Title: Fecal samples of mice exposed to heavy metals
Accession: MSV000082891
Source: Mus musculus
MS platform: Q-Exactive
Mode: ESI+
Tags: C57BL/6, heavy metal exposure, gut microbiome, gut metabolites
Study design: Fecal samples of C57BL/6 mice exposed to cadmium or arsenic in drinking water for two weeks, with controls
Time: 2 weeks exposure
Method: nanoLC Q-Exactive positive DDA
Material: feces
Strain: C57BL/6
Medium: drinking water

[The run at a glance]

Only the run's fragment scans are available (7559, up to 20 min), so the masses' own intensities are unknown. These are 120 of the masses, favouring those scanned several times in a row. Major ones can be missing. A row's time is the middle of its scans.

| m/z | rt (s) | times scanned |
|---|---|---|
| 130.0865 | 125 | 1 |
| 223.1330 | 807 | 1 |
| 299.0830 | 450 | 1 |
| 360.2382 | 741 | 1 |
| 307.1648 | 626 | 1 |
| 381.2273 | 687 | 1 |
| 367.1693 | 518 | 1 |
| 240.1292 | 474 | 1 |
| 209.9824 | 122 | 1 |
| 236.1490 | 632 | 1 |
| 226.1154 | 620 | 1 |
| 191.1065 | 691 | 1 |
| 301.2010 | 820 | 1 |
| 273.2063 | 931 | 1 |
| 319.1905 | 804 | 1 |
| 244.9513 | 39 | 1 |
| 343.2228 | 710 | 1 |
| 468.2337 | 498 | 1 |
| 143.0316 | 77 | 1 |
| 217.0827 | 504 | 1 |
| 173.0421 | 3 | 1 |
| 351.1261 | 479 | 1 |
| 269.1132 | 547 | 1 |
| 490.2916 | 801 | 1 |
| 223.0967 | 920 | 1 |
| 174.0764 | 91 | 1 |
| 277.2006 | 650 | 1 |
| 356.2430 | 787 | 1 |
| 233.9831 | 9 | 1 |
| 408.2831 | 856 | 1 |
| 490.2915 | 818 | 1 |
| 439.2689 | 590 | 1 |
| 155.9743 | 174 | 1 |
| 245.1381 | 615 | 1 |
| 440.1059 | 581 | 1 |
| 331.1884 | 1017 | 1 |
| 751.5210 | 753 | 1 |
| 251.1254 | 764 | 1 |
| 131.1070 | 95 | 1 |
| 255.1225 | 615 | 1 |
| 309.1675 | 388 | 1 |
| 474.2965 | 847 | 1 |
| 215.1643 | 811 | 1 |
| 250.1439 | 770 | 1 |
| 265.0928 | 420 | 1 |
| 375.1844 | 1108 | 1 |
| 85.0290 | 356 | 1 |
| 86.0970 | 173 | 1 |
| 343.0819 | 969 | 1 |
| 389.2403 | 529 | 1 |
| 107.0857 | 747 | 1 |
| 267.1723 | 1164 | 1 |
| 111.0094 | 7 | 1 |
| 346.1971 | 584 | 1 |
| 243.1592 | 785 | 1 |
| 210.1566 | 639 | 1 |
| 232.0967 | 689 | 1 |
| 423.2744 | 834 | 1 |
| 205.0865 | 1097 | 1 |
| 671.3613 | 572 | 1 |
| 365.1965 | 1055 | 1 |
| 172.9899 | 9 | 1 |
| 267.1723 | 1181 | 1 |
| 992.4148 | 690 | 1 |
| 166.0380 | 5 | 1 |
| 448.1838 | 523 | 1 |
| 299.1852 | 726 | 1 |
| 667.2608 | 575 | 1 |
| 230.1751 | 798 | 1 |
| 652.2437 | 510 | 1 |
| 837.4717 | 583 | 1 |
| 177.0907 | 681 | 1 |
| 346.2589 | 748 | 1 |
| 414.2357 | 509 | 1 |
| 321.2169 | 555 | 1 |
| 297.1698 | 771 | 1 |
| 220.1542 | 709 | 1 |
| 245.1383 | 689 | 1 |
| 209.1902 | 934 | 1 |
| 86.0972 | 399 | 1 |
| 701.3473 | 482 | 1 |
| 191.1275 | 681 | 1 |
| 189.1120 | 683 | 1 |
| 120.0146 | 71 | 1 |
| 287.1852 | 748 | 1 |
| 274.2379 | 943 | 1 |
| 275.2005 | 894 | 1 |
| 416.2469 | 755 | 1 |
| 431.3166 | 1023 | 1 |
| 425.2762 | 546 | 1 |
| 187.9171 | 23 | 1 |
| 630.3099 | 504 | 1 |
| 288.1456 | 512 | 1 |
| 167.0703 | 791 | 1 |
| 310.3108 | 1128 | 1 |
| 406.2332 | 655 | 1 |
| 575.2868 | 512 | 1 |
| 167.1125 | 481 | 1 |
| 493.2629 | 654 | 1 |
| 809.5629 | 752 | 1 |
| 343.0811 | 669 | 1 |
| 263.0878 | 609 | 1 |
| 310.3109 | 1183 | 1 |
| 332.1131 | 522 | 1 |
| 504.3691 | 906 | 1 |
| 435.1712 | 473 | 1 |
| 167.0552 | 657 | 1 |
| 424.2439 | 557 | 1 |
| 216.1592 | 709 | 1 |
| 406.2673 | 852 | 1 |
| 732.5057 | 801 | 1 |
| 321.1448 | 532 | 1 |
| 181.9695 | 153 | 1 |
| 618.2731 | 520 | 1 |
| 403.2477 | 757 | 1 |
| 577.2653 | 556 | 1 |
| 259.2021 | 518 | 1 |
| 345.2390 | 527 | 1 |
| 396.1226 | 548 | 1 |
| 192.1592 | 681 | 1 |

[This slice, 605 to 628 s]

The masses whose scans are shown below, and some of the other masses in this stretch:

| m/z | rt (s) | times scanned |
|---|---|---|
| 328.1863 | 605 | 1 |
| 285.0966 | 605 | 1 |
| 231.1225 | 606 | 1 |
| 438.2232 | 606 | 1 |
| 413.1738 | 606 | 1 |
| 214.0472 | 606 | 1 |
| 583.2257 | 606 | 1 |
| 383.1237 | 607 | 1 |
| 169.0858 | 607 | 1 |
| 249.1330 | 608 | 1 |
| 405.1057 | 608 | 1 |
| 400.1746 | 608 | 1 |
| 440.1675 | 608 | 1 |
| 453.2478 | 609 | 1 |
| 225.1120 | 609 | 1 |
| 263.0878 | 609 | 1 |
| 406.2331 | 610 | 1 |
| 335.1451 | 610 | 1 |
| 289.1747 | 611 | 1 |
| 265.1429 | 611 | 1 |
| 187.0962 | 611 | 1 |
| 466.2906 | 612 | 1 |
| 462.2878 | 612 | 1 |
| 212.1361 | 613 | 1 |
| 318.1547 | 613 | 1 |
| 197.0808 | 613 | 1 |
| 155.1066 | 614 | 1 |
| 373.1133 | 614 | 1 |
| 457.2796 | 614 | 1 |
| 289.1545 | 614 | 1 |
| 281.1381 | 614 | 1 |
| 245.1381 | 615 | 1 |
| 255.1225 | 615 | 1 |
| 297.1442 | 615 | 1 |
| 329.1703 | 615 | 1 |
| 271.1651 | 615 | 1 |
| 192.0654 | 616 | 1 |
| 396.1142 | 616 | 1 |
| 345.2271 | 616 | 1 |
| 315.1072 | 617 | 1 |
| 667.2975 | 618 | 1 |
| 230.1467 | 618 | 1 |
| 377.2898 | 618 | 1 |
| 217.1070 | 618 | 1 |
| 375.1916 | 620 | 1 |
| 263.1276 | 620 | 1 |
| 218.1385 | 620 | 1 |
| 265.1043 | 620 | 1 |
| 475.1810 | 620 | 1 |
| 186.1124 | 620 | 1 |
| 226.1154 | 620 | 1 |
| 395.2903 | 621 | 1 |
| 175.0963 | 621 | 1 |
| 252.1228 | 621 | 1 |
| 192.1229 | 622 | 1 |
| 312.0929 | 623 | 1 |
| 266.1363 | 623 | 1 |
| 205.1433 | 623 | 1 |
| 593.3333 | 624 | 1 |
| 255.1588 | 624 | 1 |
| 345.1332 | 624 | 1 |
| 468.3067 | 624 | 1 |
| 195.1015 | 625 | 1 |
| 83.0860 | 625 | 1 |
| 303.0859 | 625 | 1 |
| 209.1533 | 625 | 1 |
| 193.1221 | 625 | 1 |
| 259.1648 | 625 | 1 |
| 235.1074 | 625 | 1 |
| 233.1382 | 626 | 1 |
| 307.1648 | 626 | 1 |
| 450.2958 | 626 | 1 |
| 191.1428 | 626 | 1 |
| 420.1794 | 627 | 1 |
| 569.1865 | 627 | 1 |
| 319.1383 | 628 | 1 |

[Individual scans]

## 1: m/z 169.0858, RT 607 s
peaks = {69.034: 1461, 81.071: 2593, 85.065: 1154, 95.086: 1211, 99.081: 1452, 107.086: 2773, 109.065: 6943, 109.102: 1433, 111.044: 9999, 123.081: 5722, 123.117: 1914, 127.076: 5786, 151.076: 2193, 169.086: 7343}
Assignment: The ion is C9H13O3+. Confidence 1.00.
Fragment ions: 69.034: C4H5O+; 81.071: C6H9+; 85.065: C5H9O+; 95.086: C7H11+; 99.081: C6H11O+; 107.086: C8H11+; 109.065: C7H9O+; 111.044: C6H7O2+; 123.081: C8H11O+; 127.076: C7H11O2+; 151.076: C9H11O2+; 169.086: C9H13O3+ precursor
Chance of each structure for C9H12O3 [M+H]+: 3-methyl-2-(3-oxobutyl)-2H-furan-5-one, CC(=O)CCC1OC(=O)C=C1C 0.18; Epoxyoxophorone, CC1(C)CC(=O)C2OC2(C)C1=O 0.04; 2-(3-oxobutyl)cyclopentane-1,3-dione, CC(=O)CCC1C(=O)CCC1=O 0.03; CC(=O)CCC1=C(C)COC1=O (in silico) 0.03; none of these 0.72

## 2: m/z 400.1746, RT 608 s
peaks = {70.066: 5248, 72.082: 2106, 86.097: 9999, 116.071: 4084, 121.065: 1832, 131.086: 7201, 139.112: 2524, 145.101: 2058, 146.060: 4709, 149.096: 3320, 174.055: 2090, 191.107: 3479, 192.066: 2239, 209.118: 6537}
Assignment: Low-mass fragments fit 145.101 C11H13+, 131.086 C10H11+, 116.071 C5H10NO2+, 86.097 C5H12N+, 72.082 C4H10N+, 70.066 C4H8N+. Tentative formulas, best first: C22H26NO6+ 0.40. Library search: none.

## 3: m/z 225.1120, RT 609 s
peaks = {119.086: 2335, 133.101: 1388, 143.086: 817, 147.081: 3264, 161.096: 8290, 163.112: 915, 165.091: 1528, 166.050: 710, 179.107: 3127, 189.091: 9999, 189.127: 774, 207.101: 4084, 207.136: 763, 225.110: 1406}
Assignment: C12H17O4+; most likely C12H16O4 as [M+H]+. No structure assigned. Confidence 0.74.
Fragment ions: 119.086: C9H11+; 133.101: C10H13+; 143.086: C11H11+; 147.081: C10H11O+; 161.096: C11H13O+; 163.112: C11H15O+; 165.091: C10H13O2+; 179.107: C11H15O2+; 189.091: C12H13O2+; 207.101: C12H15O3+

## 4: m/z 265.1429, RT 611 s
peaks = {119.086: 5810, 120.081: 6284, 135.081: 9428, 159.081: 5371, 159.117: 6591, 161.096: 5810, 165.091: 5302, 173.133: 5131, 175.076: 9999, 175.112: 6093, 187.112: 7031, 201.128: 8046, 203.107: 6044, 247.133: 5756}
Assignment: Formula only (level 4): ion C15H21O4+; adduct uncertain.
Fragment ions: 119.086: C9H11+; 135.081: C9H11O+; 159.081: C11H11O+; 159.117: C12H15+; 161.096: C11H13O+; 165.091: C10H13O2+; 173.133: C13H17+; 175.076: C11H11O2+; 175.112: C12H15O+; 187.112: C13H15O+; 201.128: C14H17O+; 203.107: C13H15O2+; 247.133: C15H19O3+

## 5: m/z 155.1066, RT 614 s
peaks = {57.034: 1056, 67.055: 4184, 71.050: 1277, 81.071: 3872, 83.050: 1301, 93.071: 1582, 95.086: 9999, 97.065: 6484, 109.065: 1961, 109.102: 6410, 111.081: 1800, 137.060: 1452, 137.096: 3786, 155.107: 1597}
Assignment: The ion is C9H15O2+. Confidence 1.00.
Fragment ions: 57.034: C3H5O+; 67.055: C5H7+; 71.050: C4H7O+; 81.071: C6H9+; 83.050: C5H7O+; 93.071: C7H9+; 95.086: C7H11+; 97.065: C6H9O+; 109.065: C7H9O+; 109.102: C8H13+; 111.081: C7H11O+; 137.096: C9H13O+; 155.107: C9H15O2+ precursor

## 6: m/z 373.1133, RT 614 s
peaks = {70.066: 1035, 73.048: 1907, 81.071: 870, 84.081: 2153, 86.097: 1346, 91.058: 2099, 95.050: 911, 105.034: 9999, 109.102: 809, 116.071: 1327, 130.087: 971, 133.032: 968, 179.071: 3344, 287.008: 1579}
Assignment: Low-mass fragments fit 116.071 C5H10NO2+, 109.102 C8H13+, 95.050 C6H7O+, 86.097 C5H12N+, 84.081 C5H10N+, 81.071 C6H9+, 70.066 C4H8N+. Formula: undetermined. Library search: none.

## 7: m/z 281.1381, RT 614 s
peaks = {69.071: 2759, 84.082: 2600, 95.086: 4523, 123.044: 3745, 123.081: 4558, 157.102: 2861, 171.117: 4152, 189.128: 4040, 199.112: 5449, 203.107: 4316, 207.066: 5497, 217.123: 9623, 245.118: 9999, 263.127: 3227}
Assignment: Losses from the precursor: 2 H2O to 245.118, CH2O2 + H2O to 217.123. Low-mass fragments fit 171.117 C13H15+, 157.102 C12H13+, 95.086 C7H11+, 84.082 C5H10N+, 69.071 C5H9+. Formula: undetermined. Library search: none.

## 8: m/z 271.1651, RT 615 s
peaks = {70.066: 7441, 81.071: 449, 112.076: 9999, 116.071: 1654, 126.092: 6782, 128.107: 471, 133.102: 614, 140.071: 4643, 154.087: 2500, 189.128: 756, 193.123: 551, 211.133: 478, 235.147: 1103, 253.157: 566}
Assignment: C13H23N2O4+; most likely C13H22N2O4 as [M+H]+. No structure assigned. Confidence 0.96. Likely class: Carboxylic acids and derivatives.
Fragment ions: 70.066: C4H8N+; 81.071: C6H9+; 112.076: C6H10NO+; 116.071: C5H10NO2+; 126.092: C7H12NO+; 128.107: C7H14NO+; 133.102: C10H13+; 140.071: C7H10NO2+; 154.087: C8H12NO2+; 193.123: C12H17O2+; 211.133: C12H19O3+; 253.157: C13H21N2O3+

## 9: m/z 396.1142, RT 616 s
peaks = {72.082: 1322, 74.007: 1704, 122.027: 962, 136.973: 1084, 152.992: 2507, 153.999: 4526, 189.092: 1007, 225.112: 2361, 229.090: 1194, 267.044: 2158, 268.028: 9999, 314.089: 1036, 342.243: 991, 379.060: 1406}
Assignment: Low-mass fragments fit 72.082 C4H10N+. Formula: undetermined. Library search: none.

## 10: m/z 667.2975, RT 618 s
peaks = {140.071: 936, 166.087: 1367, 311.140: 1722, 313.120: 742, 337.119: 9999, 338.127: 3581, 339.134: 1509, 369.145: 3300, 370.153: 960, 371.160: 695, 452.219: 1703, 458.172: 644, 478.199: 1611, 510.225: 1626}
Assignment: C34H43N4O10+; most likely C34H42N4O10 as [M+H]+. No structure assigned. Confidence 0.70.
Fragment ions: 140.071: C7H10NO2+; 166.087: C9H12NO2+; 311.140: C18H19N2O3+; 313.120: C17H17N2O4+; 337.119: C19H17N2O4+; 338.127: C16H20NO7+; 339.134: C19H19N2O4+; 369.145: C20H21N2O5+; 370.153: C17H24NO8+; 371.160: C20H23N2O5+; 452.219: C25H30N3O5+; 458.172: C26H24N3O5+; 478.199: C26H28N3O6+; 510.225: C27H32N3O7+

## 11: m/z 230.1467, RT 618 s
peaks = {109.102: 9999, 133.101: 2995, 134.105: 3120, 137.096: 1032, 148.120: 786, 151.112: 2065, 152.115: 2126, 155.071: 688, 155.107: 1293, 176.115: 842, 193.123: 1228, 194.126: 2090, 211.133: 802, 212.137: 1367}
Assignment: C12H21O4+; most likely C12H20O4 as [M+H]+. No structure assigned. The selected precursor is its M+1 isotope peak. Confidence 0.88.

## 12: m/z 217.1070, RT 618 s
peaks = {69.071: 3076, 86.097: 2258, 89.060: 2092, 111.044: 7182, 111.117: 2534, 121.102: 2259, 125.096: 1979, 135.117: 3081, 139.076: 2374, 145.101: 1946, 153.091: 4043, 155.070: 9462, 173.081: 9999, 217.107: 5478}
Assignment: Losses from the precursor: CH2O2 + H2O to 153.091. Low-mass fragments fit 111.117 C8H15+, 89.060 C4H9O2+, 86.097 C5H12N+, 69.071 C5H9+. Formula: undetermined. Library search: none.

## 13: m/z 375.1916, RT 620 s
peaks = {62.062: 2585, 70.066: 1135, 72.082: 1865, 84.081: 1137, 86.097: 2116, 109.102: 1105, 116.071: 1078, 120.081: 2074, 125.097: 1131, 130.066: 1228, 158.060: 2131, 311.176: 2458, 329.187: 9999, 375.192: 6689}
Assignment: C20H27N2O5+; most likely C20H26N2O5 as [M+H]+. No structure assigned. Confidence 0.82.
Fragment ions: 70.066: C4H8N+; 72.082: C4H10N+; 84.081: C5H10N+; 86.097: C5H12N+; 109.102: C8H13+; 116.071: C5H10NO2+; 120.081: C8H10N+; 125.097: C8H13O+; 130.066: C9H8N+; 158.060: C10H8NO+; 311.176: C19H23N2O2+; 329.187: C19H25N2O3+; 375.192: C20H27N2O5+ precursor

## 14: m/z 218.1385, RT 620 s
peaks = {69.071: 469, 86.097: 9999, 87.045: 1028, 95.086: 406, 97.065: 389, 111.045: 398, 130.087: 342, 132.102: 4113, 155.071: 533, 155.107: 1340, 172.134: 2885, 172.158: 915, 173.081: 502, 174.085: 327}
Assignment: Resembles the [M+H]+ spectrum of a known compound (CCCCC(=O)NC(CC(C)C)C(=O)O, m/z 216.1594); the precursor differs by +O -CH2. (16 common, 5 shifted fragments) That gives C10H19NO4 ([M+H]+). The formula is firmer than the structure.
Fragment ions: 69.071: C5H9+; 86.097: C5H12N+; 87.045: C4H7O2+; 95.086: C7H11+; 97.065: C6H9O+; 111.045: C6H7O2+; 132.102: C6H14NO2+; 155.071: C8H11O3+; 155.107: C9H15O2+; 172.134: C9H18NO2+; 173.081: C8H13O4+

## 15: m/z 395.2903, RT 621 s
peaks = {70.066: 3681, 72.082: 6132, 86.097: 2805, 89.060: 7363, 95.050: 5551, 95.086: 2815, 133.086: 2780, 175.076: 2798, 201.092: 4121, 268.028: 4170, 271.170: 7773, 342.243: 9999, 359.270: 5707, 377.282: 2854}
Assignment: C22H39N2O4+; most likely C22H38N2O4 as [M+H]+. No structure assigned. A better scan would help confirm this. Confidence 0.87.
Fragment ions: 70.066: C4H8N+; 72.082: C4H10N+; 86.097: C5H12N+; 95.050: C6H7O+; 95.086: C7H11+; 175.076: C11H11O2+; 201.092: C13H13O2+; 342.243: C22H32NO2+; 359.270: C22H35N2O2+; 377.282: C22H37N2O3+

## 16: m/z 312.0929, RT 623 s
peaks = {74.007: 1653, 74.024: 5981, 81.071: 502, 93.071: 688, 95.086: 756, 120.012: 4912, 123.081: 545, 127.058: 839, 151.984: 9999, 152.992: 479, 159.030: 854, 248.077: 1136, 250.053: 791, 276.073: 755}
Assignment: Losses from the precursor: CH2O2 + H2O to 248.077. Tentative formulas, best first: C11H22NO5S2+ 0.64. The first would be C11H21NO5S2 as [M+H]+. Under C11H22NO5S2+: assigned product ions: 276.073 C11H18NO3S2+, 248.077 C10H18NO2S2+, 151.984 C3H6NO2S2+, 127.058 C7H11S+, 123.081 C8H11O+, 120.012 C3H6NO2S+, 95.086 C7H11+, 93.071 C7H9+, 81.071 C6H9+, 74.024 C2H4NO2+, 74.007 C2H4NS+. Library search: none.

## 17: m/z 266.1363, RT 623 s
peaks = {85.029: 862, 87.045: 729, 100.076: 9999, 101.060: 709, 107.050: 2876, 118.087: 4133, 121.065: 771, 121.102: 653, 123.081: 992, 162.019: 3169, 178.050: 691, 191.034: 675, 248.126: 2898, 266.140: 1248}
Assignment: Ion formula probably C12H21NNaO4+. Another ion of the same compound would help confirm this. Confidence 0.66.
Fragment ions: 85.029: C4H5O2+; 87.045: C4H7O2+; 100.076: C5H10NO+; 101.060: C5H9O2+; 107.050: C7H7O+; 118.087: C5H12NO2+; 121.065: C8H9O+; 121.102: C9H13+; 123.081: C8H11O+; 248.126: C12H19NNaO3+; 266.140: C12H21NNaO4+ precursor

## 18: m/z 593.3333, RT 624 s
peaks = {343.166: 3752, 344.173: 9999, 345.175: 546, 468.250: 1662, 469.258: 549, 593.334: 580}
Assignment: C33H45N4O6+; most likely C33H44N4O6 as [M+H]+. No structure assigned. Confidence 0.74.
Fragment ions: 343.166: C19H23N2O4+; 344.173: C19H24N2O4+•; 468.250: C26H34N3O5+; 469.258: C28H37O6+; 593.334: C33H45N4O6+ precursor
Chance of each structure for C33H44N4O6 [M+H]+: CCC1=C(C)C(Cc2[nH]c(C=C3N=C(CC4NC(=O)C(C)C4CC)C(C)=C3CCC(=O)O)c(CCC(=O)O)c2C)NC1=O (in silico) 0.16; none of these 0.84

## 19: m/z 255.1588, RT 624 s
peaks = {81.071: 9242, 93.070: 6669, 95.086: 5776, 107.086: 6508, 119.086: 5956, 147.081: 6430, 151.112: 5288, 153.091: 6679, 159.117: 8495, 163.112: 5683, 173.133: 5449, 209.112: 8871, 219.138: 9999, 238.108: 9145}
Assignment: C14H23O4+; most likely C14H22O4 as [M+H]+. No structure assigned. Confidence 0.80.
Fragment ions: 81.071: C6H9+; 93.070: C7H9+; 95.086: C7H11+; 107.086: C8H11+; 119.086: C9H11+; 151.112: C10H15O+; 153.091: C9H13O2+; 159.117: C12H15+; 163.112: C11H15O+; 173.133: C13H17+; 219.138: C14H19O2+

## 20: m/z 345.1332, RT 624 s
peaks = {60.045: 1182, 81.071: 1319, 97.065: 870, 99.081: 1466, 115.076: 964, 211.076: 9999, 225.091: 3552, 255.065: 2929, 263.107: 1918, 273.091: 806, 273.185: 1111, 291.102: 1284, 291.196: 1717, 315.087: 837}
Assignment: Ion formula probably C19H21O6+. Confidence 0.63.
Fragment ions: 81.071: C6H9+; 97.065: C6H9O+; 99.081: C6H11O+; 115.076: C6H11O2+; 211.076: C14H11O2+; 225.091: C15H13O2+; 255.065: C15H11O4+; 263.107: C18H15O2+; 273.091: C19H13O2+; 291.102: C19H15O3+; 315.087: C17H15O6+

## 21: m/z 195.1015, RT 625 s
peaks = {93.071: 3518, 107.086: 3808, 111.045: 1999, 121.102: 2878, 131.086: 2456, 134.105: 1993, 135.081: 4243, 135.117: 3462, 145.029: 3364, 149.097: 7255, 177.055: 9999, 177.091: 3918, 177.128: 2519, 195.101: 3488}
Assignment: The ion is C11H15O3+. Confidence 1.00.
Fragment ions: 93.071: C7H9+; 107.086: C8H11+; 111.045: C6H7O2+; 121.102: C9H13+; 131.086: C10H11+; 135.081: C9H11O+; 149.097: C10H13O+; 195.101: C11H15O3+ precursor

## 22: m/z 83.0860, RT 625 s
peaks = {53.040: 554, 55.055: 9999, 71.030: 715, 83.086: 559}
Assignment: The ion is C6H11+. Confidence 1.00.
Fragment ions: 53.040: C4H5+; 55.055: C4H7+; 83.086: C6H11+ precursor

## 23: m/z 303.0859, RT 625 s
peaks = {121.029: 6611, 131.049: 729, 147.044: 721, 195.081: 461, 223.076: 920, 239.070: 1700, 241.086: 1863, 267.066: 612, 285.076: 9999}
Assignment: C16H15O6+; most likely C16H14O6 as [M+H]+. No structure assigned. Confidence 0.86.
Fragment ions: 121.029: C7H5O2+; 131.049: C9H7O+; 147.044: C9H7O2+; 195.081: C14H11O+; 223.076: C15H11O2+; 239.070: C15H11O3+; 241.086: C15H13O3+; 267.066: C16H11O4+; 285.076: C16H13O5+

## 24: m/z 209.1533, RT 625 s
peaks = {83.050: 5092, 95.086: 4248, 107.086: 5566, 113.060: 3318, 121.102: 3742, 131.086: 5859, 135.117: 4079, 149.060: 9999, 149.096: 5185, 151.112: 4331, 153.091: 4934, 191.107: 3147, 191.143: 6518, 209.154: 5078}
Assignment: C13H21O2+; most likely C13H20O2 as [M+H]+. No structure assigned. Confidence 0.85.
Fragment ions: 83.050: C5H7O+; 95.086: C7H11+; 107.086: C8H11+; 113.060: C6H9O2+; 121.102: C9H13+; 131.086: C10H11+; 135.117: C10H15+; 149.096: C10H13O+; 151.112: C10H15O+; 153.091: C9H13O2+; 191.143: C13H19O+; 209.154: C13H21O2+ precursor
Chance of each structure for C13H20O2 [M+H]+: CC(=O)C=CC12OC1(C)CCCC2(C)C 0.17; CC1CC=C2C(C)(C)CC(=O)CC2(C)O1 0.05; CC1=CC(=O)CC(C)(C)C1C=CC(C)O 0.04; none of these 0.74

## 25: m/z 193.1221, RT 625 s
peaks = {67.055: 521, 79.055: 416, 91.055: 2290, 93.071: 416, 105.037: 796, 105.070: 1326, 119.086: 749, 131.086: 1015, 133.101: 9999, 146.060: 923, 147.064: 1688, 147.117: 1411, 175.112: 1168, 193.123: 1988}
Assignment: [M+H-H2O]+ of C12H18O3, probably Jasmonic acid, CCC=CCC1C(=O)CCC1CC(=O)O. Confidence 0.74.
Fragment ions: 67.055: C5H7+; 79.055: C6H7+; 91.055: C7H7+; 93.071: C7H9+; 105.070: C8H9+; 119.086: C9H11+; 131.086: C10H11+; 133.101: C10H13+; 147.117: C11H15+; 175.112: C12H15O+; 193.123: C12H17O2+ precursor
Chance of each structure for C12H18O3 [M+H-H2O]+: Jasmonic acid, CCC=CCC1C(=O)CCC1CC(=O)O 0.74; none of these 0.26

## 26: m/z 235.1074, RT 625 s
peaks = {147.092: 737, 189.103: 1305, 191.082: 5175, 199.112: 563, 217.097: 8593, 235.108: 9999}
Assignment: [M+H]+ of C12H14N2O3; best candidate, uncertain: 4-(2-hydroxyethyl)-6,7-dimethyl-1H-quinoxaline-2,3-dione, Cc1cc2[nH]c(=O)c(=O)n(CCO)c2cc1C. Confidence 0.55.
Fragment ions: 147.092: C9H11N2+; 189.103: C11H13N2O+; 191.082: C10H11N2O2+; 217.097: C12H13N2O2+; 235.108: C12H15N2O3+ precursor
Chance of each structure for C12H14N2O3 [M+H]+: 4-(2-hydroxyethyl)-6,7-dimethyl-1H-quinoxaline-2,3-dione, Cc1cc2[nH]c(=O)c(=O)n(CCO)c2cc1C 0.55; none of these 0.45

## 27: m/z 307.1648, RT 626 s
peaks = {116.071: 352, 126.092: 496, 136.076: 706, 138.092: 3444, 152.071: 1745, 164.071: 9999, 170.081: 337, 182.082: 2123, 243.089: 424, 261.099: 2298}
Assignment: Ion formula probably C16H23N2O4+. Confidence 0.72.
Fragment ions: 126.092: C7H12NO+; 136.076: C8H10NO+; 138.092: C8H12NO+; 152.071: C8H10NO2+; 164.071: C9H10NO2+; 182.082: C9H12NO3+

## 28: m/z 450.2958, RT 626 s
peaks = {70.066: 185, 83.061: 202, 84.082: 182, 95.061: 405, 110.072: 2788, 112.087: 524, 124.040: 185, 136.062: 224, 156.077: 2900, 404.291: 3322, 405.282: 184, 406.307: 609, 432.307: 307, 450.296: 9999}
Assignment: C24H40N3O5+; most likely C24H39N3O5 as [M+H]+. No structure assigned. Confidence 0.73. Likely class: Carboxylic acids and derivatives.
Fragment ions: 70.066: C4H8N+; 83.061: C4H7N2+; 84.082: C5H10N+; 95.061: C5H7N2+; 110.072: C5H8N3+; 112.087: C5H10N3+; 124.040: C6H6NO2+; 156.077: C6H10N3O2+; 404.291: C23H38N3O3+; 406.307: C23H40N3O3+; 450.296: C24H40N3O5+ precursor

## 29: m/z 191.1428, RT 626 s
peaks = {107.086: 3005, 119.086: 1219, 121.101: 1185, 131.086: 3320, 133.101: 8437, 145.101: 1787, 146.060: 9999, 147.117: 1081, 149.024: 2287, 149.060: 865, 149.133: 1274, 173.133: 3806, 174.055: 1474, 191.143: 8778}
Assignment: The ion is C13H19O+. Confidence 0.97.
Fragment ions: 107.086: C8H11+; 119.086: C9H11+; 121.101: C9H13+; 131.086: C10H11+; 133.101: C10H13+; 145.101: C11H13+; 147.117: C11H15+; 149.133: C11H17+; 173.133: C13H17+; 191.143: C13H19O+ precursor

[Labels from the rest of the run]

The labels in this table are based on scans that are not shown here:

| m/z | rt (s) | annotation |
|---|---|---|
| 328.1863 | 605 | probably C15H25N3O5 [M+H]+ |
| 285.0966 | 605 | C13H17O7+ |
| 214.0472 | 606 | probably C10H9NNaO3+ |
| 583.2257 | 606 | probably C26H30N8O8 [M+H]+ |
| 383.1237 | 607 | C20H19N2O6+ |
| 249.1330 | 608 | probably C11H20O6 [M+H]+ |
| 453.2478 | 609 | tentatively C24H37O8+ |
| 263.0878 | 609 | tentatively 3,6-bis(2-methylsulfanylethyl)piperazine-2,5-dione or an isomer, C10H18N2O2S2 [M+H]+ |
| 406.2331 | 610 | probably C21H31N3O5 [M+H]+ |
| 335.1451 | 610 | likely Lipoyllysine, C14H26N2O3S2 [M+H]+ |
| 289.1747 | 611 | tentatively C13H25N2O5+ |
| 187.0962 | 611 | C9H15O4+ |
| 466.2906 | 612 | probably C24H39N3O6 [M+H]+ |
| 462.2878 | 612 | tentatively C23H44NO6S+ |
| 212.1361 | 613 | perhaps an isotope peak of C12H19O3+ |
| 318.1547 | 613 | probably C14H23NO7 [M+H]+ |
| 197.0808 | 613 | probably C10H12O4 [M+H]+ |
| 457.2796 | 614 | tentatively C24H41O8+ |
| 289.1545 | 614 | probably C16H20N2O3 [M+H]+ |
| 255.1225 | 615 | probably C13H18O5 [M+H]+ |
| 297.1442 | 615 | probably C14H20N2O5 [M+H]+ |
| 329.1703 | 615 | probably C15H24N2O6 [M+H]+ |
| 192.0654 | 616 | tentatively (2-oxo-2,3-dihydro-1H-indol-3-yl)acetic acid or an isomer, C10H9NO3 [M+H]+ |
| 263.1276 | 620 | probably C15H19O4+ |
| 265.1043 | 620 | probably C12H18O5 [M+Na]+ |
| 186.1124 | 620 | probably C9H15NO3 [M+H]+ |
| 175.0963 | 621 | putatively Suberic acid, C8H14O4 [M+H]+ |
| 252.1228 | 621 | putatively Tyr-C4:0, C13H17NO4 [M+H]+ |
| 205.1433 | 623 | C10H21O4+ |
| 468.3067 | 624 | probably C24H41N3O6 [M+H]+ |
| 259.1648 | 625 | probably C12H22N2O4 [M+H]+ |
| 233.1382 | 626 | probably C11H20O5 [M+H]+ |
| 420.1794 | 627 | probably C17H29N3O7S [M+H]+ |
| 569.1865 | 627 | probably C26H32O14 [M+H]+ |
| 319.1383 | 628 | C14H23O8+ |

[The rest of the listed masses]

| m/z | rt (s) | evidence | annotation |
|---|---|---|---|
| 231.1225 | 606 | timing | probably [M+H-H2O]+ of the molecule that gives 249.1330 (C11H20O6) |
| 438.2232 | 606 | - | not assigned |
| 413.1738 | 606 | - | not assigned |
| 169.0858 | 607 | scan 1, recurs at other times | C9H13O3+ (perhaps background, or a peak's tail) |
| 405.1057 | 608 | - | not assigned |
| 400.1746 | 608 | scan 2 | not assigned |
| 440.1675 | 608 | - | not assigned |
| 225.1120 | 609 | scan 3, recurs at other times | probably C12H16O4 [M+H]+ (perhaps background, or a peak's tail) |
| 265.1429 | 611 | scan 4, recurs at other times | C15H21O4+ (perhaps background, or a peak's tail) |
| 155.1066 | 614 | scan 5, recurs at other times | C9H15O2+ (perhaps background, or a peak's tail) |
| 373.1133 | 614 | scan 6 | not assigned |
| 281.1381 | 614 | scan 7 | not assigned |
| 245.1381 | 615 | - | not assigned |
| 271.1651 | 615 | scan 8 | probably C13H22N2O4 [M+H]+ |
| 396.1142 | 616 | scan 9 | not assigned |
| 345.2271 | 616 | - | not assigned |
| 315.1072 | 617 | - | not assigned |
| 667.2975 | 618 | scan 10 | probably C34H42N4O10 [M+H]+ |
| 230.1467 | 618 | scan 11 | perhaps an isotope peak of C12H21O4+ |
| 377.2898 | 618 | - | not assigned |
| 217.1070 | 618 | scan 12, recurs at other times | not assigned (perhaps background, or a peak's tail) |
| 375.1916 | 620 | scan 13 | probably C20H26N2O5 [M+H]+ |
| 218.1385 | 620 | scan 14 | probably C10H19NO4 [M+H]+ |
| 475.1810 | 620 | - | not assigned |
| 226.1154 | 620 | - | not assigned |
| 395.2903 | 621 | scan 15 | probably C22H38N2O4 [M+H]+ |
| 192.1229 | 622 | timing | probably [M+NH4]+ of the molecule that gives 175.0963 (putatively Suberic acid) |
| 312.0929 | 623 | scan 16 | not assigned |
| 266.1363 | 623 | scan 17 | tentatively C12H21NNaO4+ |
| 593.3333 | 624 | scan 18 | probably C33H44N4O6 [M+H]+ |
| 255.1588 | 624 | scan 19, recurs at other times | probably C14H22O4 [M+H]+ (perhaps background, or a peak's tail) |
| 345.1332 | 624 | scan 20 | tentatively C19H21O6+ |
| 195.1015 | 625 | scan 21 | C11H15O3+ |
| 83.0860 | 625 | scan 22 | C6H11+ |
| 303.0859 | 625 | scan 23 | probably C16H14O6 [M+H]+ |
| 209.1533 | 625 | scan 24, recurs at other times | probably C13H20O2 [M+H]+ (perhaps background, or a peak's tail) |
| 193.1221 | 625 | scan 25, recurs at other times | likely Jasmonic acid, C12H18O3 [M+H-H2O]+ (perhaps background, or a peak's tail) |
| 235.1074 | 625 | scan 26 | tentatively 4-(2-hydroxyethyl)-6,7-dimethyl-1H-quinoxaline-2,3-dione, C12H14N2O3 [M+H]+ |
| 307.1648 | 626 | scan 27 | tentatively C16H23N2O4+ |
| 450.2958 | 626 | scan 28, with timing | probably [M+H-H2O]+ of the molecule that gives 468.3067 (C24H41N3O6) |
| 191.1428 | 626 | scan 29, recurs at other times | C13H19O+ (perhaps background, or a peak's tail) |

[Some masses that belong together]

- At 608 s, 2 masses probably come from one molecule, C11H20O6: 249.1330 [M+H]+ and 231.1225 [M+H-H2O]+.
- At 621 s, 2 masses probably come from one molecule, putatively Suberic acid (C8H14O4): 175.0963 [M+H]+ and 192.1229 [M+NH4]+.
- At 624 s, 2 masses probably come from one molecule, C24H41N3O6: 468.3067 [M+H]+ and 450.2958 [M+H-H2O]+.